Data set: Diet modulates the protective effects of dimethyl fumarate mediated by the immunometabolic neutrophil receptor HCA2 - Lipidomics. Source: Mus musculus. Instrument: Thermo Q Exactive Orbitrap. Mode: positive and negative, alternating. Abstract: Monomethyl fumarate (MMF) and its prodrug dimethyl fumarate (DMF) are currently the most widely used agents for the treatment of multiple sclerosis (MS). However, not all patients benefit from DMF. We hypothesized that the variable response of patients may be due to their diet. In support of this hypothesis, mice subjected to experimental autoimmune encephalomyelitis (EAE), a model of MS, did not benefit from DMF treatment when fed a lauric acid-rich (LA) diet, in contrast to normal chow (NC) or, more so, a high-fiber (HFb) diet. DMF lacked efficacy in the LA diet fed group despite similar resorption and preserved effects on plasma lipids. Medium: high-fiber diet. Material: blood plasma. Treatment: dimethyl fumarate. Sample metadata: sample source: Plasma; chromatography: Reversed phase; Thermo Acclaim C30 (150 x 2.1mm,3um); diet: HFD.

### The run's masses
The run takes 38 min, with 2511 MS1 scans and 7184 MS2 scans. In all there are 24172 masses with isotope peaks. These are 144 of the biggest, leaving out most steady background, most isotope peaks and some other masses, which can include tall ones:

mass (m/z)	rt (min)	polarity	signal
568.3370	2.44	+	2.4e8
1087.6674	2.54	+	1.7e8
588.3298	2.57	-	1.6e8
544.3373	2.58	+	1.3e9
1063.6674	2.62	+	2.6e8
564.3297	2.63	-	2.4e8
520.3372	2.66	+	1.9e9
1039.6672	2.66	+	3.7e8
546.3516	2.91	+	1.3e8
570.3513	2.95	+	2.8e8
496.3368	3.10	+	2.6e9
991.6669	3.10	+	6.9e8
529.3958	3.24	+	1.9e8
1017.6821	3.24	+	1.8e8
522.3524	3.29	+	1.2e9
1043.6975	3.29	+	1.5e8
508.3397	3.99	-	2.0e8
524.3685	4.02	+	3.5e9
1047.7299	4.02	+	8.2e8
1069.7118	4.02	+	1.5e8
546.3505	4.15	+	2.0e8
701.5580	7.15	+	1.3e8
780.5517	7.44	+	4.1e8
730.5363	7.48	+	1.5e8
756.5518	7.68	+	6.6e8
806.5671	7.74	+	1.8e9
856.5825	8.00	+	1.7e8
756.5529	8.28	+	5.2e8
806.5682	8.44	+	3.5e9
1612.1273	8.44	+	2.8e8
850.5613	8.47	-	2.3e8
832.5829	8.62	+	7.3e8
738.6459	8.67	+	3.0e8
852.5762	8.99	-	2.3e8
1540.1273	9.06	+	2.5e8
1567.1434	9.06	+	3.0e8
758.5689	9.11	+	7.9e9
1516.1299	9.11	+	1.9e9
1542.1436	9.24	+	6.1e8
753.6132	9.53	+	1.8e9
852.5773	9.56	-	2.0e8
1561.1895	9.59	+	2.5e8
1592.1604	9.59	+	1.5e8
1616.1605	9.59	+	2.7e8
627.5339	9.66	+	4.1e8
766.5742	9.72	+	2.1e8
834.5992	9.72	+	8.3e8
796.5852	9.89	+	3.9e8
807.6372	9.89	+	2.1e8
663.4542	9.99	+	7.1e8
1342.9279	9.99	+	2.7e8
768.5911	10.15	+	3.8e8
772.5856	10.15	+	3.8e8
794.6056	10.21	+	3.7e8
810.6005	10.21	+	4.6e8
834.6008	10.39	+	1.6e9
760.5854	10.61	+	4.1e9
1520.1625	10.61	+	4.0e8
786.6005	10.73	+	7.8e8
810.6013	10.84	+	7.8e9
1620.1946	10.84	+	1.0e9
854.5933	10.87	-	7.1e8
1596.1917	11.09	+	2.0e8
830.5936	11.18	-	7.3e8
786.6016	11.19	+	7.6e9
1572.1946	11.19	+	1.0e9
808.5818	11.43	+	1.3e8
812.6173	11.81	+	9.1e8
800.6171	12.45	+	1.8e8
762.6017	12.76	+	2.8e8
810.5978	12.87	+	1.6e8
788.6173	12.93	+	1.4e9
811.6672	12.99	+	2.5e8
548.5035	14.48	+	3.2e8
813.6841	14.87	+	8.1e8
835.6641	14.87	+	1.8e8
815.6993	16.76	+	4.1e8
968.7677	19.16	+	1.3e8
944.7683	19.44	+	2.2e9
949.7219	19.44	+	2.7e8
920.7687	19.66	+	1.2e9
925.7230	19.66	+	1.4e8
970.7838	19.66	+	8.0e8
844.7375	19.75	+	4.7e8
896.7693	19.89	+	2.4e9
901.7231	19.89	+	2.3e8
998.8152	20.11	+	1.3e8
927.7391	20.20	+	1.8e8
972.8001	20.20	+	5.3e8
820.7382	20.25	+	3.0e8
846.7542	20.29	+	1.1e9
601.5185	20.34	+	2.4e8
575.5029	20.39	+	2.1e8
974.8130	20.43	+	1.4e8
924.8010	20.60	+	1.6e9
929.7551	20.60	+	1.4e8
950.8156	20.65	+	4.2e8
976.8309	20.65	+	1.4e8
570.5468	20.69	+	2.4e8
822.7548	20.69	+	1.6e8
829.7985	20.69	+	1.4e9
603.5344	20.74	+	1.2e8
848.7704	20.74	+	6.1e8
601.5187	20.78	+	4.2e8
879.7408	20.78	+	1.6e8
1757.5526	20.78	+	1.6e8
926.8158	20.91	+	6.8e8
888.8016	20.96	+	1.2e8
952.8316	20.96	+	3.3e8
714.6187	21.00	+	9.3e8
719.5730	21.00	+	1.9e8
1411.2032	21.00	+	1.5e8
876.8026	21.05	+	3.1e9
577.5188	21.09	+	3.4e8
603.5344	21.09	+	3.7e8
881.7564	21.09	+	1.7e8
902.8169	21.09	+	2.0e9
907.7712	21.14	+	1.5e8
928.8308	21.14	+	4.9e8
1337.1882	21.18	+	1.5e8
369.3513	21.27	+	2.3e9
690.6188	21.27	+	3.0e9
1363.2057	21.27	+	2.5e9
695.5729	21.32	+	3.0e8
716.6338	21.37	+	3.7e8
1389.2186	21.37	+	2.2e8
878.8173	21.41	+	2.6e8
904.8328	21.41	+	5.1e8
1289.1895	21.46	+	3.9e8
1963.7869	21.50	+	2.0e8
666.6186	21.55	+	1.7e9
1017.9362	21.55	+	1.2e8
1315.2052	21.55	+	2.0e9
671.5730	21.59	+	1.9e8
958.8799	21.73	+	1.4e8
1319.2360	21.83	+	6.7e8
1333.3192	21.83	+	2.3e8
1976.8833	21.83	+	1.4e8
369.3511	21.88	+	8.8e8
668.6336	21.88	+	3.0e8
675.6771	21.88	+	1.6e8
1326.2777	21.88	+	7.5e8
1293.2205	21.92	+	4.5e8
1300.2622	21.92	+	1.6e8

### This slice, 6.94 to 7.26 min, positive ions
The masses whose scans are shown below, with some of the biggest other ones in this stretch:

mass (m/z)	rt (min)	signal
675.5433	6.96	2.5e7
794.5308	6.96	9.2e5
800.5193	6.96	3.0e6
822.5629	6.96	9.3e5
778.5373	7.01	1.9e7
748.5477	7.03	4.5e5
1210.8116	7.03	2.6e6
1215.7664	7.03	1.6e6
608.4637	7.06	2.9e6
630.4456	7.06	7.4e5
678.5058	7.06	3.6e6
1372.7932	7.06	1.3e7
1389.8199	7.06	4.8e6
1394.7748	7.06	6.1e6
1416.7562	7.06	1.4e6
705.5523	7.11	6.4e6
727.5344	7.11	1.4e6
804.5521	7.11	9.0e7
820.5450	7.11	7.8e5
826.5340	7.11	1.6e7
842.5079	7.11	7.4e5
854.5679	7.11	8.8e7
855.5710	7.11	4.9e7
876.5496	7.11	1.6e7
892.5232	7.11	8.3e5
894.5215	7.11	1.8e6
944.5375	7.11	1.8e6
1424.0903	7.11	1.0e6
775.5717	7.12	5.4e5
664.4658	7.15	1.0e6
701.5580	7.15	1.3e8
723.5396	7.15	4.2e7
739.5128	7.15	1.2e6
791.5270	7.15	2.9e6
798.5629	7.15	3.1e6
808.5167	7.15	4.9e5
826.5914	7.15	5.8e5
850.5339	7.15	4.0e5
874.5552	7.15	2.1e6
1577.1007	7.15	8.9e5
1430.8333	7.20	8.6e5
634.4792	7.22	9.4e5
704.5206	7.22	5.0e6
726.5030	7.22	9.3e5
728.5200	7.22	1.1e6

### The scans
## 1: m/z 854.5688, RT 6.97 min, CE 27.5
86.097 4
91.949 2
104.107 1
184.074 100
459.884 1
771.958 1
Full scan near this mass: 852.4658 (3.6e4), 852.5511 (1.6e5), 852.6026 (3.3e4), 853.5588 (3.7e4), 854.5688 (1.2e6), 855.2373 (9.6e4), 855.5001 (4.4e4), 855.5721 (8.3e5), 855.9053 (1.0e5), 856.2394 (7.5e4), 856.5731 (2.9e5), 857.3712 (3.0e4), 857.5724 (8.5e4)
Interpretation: PC 42:10, C50H80NO8P, [M+H]+; phosphatidylcholine by its class-specific fragments.
Assigned peaks:
184.074 = C5H15NO4P+

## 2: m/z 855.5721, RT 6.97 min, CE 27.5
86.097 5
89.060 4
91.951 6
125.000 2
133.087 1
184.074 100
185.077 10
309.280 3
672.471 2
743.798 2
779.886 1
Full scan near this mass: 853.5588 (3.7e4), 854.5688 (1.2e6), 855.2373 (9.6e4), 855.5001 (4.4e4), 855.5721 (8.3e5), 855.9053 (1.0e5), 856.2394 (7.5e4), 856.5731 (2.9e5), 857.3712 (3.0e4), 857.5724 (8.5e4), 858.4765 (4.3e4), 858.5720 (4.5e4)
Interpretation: Ion formula probably C50H81NO8P+. (p = 0.79) Likely class: Glycerophospholipids. The selected precursor is its M+1 isotope peak.

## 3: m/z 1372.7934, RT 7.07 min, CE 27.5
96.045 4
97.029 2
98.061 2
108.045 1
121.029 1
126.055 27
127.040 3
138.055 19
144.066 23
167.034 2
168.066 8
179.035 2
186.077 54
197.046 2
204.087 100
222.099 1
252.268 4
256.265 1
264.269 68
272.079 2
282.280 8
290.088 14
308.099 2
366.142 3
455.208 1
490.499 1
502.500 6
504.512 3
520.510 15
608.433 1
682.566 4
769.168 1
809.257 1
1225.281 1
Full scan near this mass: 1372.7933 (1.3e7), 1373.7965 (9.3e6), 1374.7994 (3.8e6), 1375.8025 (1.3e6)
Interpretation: [M+H]+ of C65H117N3O27; a weak lead is CCCCCCCCCCCCCC=CC(O)C(COC1OC(CO)C(OC2OC(CO)C(OC3OC(CO)C(O)C(O)C3NC(C)=O)C(OC3(C(=O)O)CC(O)C(NC(=O)CO)C(C(O)C(O)CO)O3)C2O)C(O)C1O)NC(=O)CCCCCCCCCCCCCCC or something close to it. (p = 0.52). Likely class: Sphingolipids.
Assigned peaks:
126.055 = C6H8NO2+
138.055 = C7H8NO2+
144.066 = C6H10NO3+
168.066 = C8H10NO3+
186.077 = C8H12NO4+
204.087 = C8H14NO5+
252.268 = C17H34N+
264.269 = C18H34N+
282.280 = C18H36NO+
290.088 = C11H16NO8+
502.500 = C34H64NO+
Structure candidates for C65H117N3O27 [M+H]+, most likely first:
0.38 CCCCCCCCCCCCCC=CC(O)C(COC1OC(CO)C(OC2OC(CO)C(OC3OC(CO)C(O)C(O)C3NC(C)=O)C(OC3(C(=O)O)CC(O)C(NC(=O)CO)C(C(O)C(O)CO)O3)C2O)C(O)C1O)NC(=O)CCCCCCCCCCCCCCC
0.62 not listed

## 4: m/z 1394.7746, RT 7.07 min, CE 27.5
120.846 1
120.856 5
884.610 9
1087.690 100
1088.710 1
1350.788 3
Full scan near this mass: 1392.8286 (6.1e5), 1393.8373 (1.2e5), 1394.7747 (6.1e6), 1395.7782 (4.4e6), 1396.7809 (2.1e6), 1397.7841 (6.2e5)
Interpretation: Appears at about the same time as scan 3, and together they fit one molecule, C65H117N3O27, as [M+H]+ there and [M+Na]+ here. [M+Na]+ of C65H117N3O27; a weak lead is CCCCCCCCCCCCCC=CC(O)C(COC1OC(CO)C(OC2OC(CO)C(OC3OC(CO)C(O)C(O)C3NC(C)=O)C(OC3(C(=O)O)CC(O)C(NC(=O)CO)C(C(O)C(O)CO)O3)C2O)C(O)C1O)NC(=O)CCCCCCCCCCCCCCC or something close to it. (p = 0.51).
Structure candidates for C65H117N3O27 [M+Na]+, most likely first:
0.30 CCCCCCCCCCCCCC=CC(O)C(COC1OC(CO)C(OC2OC(CO)C(OC3OC(CO)C(O)C(O)C3NC(C)=O)C(OC3(C(=O)O)CC(O)C(NC(=O)CO)C(C(O)C(O)CO)O3)C2O)C(O)C1O)NC(=O)CCCCCCCCCCCCCCC
0.70 not listed

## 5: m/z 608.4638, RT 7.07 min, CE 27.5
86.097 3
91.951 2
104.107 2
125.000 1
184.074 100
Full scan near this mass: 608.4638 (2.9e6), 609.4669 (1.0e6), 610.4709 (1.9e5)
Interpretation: Likely formula C32H66NO7P ([M+H]+, ion C32H67NO7P+). (p = 0.99). Likely class: Glycerophospholipids.
Assigned peaks:
184.074 = C5H15NO4P+

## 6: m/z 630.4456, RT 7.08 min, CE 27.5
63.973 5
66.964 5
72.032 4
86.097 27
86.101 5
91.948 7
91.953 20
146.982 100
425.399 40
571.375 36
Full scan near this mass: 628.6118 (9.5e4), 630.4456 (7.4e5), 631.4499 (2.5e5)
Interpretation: Appears at about the same time as scan 5, and together they fit one molecule, C32H66NO7P, as [M+H]+ there and [M+Na]+ here. So this ion is probably C32H66NNaO7P+.
Assigned peaks:
86.097 = C5H12N+
146.982 = C2H5NaO4P+
425.399 = C27H53O3+
571.375 = C29H57NaO7P+ (loss of C3H9N)

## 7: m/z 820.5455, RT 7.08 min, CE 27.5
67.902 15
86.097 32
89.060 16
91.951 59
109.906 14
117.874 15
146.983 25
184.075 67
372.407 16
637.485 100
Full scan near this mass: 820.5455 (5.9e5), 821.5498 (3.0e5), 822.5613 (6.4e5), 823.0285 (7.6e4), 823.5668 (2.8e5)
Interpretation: Probably PC 36:4;O, C44H80NO9P, as [M+Na]+. Another ion of the same compound would help confirm this. (p = 0.80).
Assigned peaks:
86.097 = C5H12N+
146.983 = C2H5NaO4P+

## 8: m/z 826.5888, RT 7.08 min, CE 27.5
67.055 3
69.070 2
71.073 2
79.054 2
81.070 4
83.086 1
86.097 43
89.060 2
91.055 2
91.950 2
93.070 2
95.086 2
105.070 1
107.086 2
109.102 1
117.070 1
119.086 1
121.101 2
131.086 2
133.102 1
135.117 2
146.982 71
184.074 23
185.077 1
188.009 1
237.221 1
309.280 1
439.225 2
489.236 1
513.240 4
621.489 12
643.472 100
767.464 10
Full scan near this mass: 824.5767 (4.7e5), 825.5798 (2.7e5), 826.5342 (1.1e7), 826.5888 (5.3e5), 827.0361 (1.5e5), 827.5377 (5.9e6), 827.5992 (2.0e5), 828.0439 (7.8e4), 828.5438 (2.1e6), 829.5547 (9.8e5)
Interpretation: Probably PC 38:4;O, C46H84NO9P, as [M+H]+. (p = 0.74) The spectrum may be mixed.
Assigned peaks:
81.070 = C6H9+
86.097 = C5H12N+
184.074 = C5H15NO4P+
621.489 = C34H70O7P+
643.472 = C36H68O7P+

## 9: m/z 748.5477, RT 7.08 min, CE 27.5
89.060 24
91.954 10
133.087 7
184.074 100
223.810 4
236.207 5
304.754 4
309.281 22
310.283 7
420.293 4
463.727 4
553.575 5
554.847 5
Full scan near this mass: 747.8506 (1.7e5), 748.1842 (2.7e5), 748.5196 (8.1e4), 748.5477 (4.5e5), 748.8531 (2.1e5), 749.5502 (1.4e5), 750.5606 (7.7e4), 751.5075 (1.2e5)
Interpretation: Likely formula C40H78NO9P ([M+H]+, ion C40H79NO9P+). (p = 0.76) Likely class: Glycerophospholipids. The spectrum may be mixed.
Assigned peaks:
184.074 = C5H15NO4P+
309.281 = C20H37O2+

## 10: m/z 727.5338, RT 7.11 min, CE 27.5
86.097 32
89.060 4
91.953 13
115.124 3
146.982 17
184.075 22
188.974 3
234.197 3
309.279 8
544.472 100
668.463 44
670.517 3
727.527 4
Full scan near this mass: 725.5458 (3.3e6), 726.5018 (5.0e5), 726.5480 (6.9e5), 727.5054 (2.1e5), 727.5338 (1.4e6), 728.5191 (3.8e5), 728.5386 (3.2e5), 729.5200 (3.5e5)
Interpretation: Probably SM 33:1;O3, C38H77N2O7P, as [M+Na]+. (p = 0.81).
Assigned peaks:
86.097 = C5H12N+
146.982 = C2H5NaO4P+
668.463 = C35H68NNaO7P+ (loss of C3H9N)

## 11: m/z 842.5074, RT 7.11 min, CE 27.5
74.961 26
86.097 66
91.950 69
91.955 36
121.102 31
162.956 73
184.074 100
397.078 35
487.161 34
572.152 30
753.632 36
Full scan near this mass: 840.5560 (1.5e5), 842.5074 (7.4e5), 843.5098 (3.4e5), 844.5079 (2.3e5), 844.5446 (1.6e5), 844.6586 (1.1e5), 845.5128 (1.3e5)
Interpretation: [M+K]+ of PC 38:7, C46H78NO8P. Another ion of the same compound would help confirm this. (p = 0.91).
Assigned peaks:
86.097 = C5H12N+
121.102 = C9H13+
162.956 = C2H5KO4P+

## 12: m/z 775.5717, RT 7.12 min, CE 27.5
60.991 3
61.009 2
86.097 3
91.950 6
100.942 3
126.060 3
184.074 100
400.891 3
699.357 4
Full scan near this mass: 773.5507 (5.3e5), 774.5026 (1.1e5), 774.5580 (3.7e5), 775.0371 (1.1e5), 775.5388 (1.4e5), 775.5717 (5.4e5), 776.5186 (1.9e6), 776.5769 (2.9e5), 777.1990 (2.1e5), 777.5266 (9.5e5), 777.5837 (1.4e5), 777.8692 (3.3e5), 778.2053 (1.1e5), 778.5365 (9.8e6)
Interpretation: Likely formula C45H79N2O6P ([M+H]+, ion C45H80N2O6P+). A better scan would help confirm this. (p = 0.80).
Assigned peaks:
184.074 = C5H15NO4P+

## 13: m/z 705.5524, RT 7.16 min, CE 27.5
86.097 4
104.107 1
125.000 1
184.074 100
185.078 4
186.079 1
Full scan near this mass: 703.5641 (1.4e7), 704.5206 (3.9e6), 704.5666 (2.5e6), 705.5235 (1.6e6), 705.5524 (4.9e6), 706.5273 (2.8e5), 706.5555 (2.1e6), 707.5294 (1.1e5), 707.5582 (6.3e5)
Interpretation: Comes out with scan 10, and the two masses fit one molecule, C38H77N2O7P, as [M+Na]+ there and [M+H]+ here. So this ion is probably C38H78N2O7P+.
Assigned peaks:
184.074 = C5H15NO4P+

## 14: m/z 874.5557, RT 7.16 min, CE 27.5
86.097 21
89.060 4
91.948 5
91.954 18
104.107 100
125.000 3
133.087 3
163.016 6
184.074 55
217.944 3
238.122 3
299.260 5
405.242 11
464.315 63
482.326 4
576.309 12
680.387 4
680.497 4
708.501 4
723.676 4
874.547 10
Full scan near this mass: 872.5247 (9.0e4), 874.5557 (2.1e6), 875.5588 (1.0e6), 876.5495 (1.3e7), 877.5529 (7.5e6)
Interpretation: By mass alone: 104.107 C5H14NO+, 86.097 C5H12N+. Possible markers: 104.107 (choline).

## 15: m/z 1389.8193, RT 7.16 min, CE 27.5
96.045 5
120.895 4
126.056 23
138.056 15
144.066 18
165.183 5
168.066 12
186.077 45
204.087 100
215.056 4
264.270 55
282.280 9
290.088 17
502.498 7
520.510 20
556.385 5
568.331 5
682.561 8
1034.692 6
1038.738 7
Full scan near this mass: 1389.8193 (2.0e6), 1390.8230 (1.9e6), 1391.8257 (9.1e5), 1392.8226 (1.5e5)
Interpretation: Elutes with scan 3, and the two masses fit one molecule, C65H117N3O27, as [M+H]+ there and [M+NH4]+ here. [M+NH4]+ of C65H117N3O27; a weak lead is CCCCCCCCCCCCCC=CC(O)C(COC1OC(CO)C(OC2OC(CO)C(OC3OC(CO)C(O)C(O)C3NC(C)=O)C(OC3(C(=O)O)CC(O)C(NC(=O)CO)C(C(O)C(O)CO)O3)C2O)C(O)C1O)NC(=O)CCCCCCCCCCCCCCC or something close to it. (p = 0.50).
Assigned peaks:
96.045 = C5H6NO+
126.056 = C6H8NO2+
138.056 = C7H8NO2+
144.066 = C6H10NO3+
168.066 = C8H10NO3+
186.077 = C8H12NO4+
204.087 = C8H14NO5+
264.270 = C18H34N+
282.280 = C18H36NO+
290.088 = C11H16NO8+
Structure candidates for C65H117N3O27 [M+NH4]+, most likely first:
0.17 CCCCCCCCCCCCCC=CC(O)C(COC1OC(CO)C(OC2OC(CO)C(OC3OC(CO)C(O)C(O)C3NC(C)=O)C(OC3(C(=O)O)CC(O)C(NC(=O)CO)C(C(O)C(O)CO)O3)C2O)C(O)C1O)NC(=O)CCCCCCCCCCCCCCC
0.83 not listed

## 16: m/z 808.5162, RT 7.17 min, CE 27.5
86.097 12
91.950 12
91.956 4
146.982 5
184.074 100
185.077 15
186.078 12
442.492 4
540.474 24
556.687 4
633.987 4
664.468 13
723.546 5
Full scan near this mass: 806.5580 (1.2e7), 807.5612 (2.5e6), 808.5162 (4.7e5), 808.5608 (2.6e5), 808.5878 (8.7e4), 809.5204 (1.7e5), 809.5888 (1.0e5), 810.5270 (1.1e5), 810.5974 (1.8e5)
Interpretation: [M+H]+ of PS 38:6, C44H74NO10P. (p = 0.91).
Assigned peaks:
86.097 = C5H12N+
184.074 = C5H15NO4P+

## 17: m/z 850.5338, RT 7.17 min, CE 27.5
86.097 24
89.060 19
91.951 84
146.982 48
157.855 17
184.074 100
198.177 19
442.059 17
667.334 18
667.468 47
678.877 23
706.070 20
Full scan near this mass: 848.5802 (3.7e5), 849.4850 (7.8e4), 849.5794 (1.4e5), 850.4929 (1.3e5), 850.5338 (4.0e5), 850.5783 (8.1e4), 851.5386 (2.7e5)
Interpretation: By mass alone: 89.060 C4H9O2+, 86.097 C5H12N+. Possible markers: 89.060 (polyethylene glycol unit).

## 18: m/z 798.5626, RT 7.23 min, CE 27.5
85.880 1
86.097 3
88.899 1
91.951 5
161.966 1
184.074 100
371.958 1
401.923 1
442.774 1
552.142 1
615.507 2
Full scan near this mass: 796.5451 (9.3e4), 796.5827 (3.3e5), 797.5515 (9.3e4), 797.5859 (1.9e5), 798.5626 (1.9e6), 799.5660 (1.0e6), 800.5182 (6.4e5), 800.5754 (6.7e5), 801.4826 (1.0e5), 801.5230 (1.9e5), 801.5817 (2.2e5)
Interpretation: Appears at about the same time as scan 7, and together they fit one molecule, C44H80NO9P, as [M+Na]+ there and [M+H]+ here. Probably PC 36:4;O, C44H80NO9P, as [M+H]+. (p = 0.86).
Assigned peaks:
184.074 = C5H15NO4P+

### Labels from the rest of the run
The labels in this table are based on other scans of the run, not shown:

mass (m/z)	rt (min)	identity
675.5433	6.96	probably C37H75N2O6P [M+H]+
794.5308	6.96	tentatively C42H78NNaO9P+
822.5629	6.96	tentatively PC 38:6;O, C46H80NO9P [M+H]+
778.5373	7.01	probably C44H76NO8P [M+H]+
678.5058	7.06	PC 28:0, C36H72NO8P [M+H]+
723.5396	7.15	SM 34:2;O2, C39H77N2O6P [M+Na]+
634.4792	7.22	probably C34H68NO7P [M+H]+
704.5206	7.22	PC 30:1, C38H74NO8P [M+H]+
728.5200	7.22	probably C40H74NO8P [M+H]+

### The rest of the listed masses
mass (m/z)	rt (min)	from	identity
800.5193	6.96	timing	probably [M+Na]+ of the molecule that gives 778.5373 (C44H76NO8P)
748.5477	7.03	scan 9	probably C40H78NO9P [M+H]+ (the spectrum may be mixed)
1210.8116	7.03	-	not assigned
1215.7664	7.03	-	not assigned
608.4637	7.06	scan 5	probably C32H66NO7P [M+H]+
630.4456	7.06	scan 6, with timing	probably [M+Na]+ of the molecule that gives 608.4637 (C32H66NO7P)
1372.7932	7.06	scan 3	tentatively CCCCCCCCCCCCCC=CC(O)C(COC1OC(CO)C(OC2OC(CO)C(OC3OC(CO)C(O)C(O)C3NC(C)=O)C(OC3(C(=O)O)CC(O)C(NC(=O)CO)C(C(O)C(O)CO)O3)C2O)C(O)C1O)NC(=O)CCCCCCCCCCCCCCC or an isomer, C65H117N3O27 [M+H]+
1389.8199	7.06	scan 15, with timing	probably [M+NH4]+ of the molecule that gives 1372.7932 (C65H117N3O27)
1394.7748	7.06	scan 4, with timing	probably [M+Na]+ of the molecule that gives 1372.7932 (C65H117N3O27)
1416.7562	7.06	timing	probably [M+2Na-H]+ of the molecule that gives 1372.7932 (C65H117N3O27)
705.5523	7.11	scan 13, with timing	probably [M+H]+ of the molecule that gives 727.5344 (likely SM 33:1;O3)
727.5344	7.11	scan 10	likely SM 33:1;O3, C38H77N2O7P [M+Na]+
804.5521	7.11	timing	probably [M+H]+ of the molecule that gives 842.5079 (likely PC 38:7)
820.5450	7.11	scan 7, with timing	probably [M+Na]+ of the molecule that gives 798.5629 (likely PC 36:4;O)
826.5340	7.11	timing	probably [M+Na]+ of the molecule that gives 842.5079 (likely PC 38:7)
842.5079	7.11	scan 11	likely PC 38:7, C46H78NO8P [M+K]+
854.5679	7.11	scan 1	PC 42:10, C50H80NO8P [M+H]+
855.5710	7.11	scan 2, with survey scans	probably an isotope peak of 854.5679
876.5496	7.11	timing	probably [M+Na]+ of the molecule that gives 854.5679 (PC 42:10)
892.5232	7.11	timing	probably [M+K]+ of the molecule that gives 854.5679 (PC 42:10)
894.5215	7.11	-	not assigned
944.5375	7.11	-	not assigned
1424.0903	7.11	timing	probably [2M+Na]+ of the molecule that gives 723.5396 (SM 34:2;O2)
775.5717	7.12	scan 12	probably C45H79N2O6P [M+H]+
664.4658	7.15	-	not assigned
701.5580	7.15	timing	probably [M+H]+ of the molecule that gives 723.5396 (SM 34:2;O2)
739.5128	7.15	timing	probably [M+K]+ of the molecule that gives 723.5396 (SM 34:2;O2)
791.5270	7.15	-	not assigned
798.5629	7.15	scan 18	likely PC 36:4;O, C44H80NO9P [M+H]+
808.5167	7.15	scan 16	PS 38:6, C44H74NO10P [M+H]+
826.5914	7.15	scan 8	likely PC 38:4;O, C46H84NO9P [M+H]+ (the spectrum may be mixed)
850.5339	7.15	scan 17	not assigned
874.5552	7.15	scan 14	not assigned
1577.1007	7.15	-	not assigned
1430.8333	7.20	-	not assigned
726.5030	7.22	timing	probably [M+Na]+ of the molecule that gives 704.5206 (PC 30:1)

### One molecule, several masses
- At 7.01 min, 2 masses probably come from one molecule, C44H76NO8P: 778.5373 [M+H]+ and 800.5193 [M+Na]+.
- At 7.06 min, 4 masses probably come from one molecule, tentatively CCCCCCCCCCCCCC=CC(O)C(COC1OC(CO)C(OC2OC(CO)C(OC3OC(CO)C(O)C(O)C3NC(C)=O)C(OC3(C(=O)O)CC(O)C(NC(=O)CO)C(C(O)C(O)CO)O3)C2O)C(O)C1O)NC(=O)CCCCCCCCCCCCCCC or an isomer (C65H117N3O27): 1372.7932 [M+H]+, 1394.7748 [M+Na]+, 1389.8199 [M+NH4]+ and 1416.7562 [M+2Na-H]+.
- At 7.06 min, 2 masses probably come from one molecule, C32H66NO7P: 608.4637 [M+H]+ and 630.4456 [M+Na]+.
- At 7.11 min, 3 masses probably come from one molecule, PC 42:10 (C50H80NO8P): 854.5679 [M+H]+, 876.5496 [M+Na]+ and 892.5232 [M+K]+.
- At 7.11 min, 2 masses probably come from one molecule, likely SM 33:1;O3 (C38H77N2O7P): 727.5344 [M+Na]+ and 705.5523 [M+H]+.
- At 7.11 min, 3 masses probably come from one molecule, likely PC 38:7 (C46H78NO8P): 842.5079 [M+K]+, 804.5521 [M+H]+ and 826.5340 [M+Na]+.
- At 7.15 min, 2 masses probably come from one molecule, likely PC 36:4;O (C44H80NO9P): 798.5629 [M+H]+ and 820.5450 [M+Na]+.
- At 7.15 min, 4 masses probably come from one molecule, SM 34:2;O2 (C39H77N2O6P): 723.5396 [M+Na]+, 701.5580 [M+H]+, 739.5128 [M+K]+ and 1424.0903 [2M+Na]+.
- At 7.22 min, 2 masses probably come from one molecule, PC 30:1 (C38H74NO8P): 704.5206 [M+H]+ and 726.5030 [M+Na]+.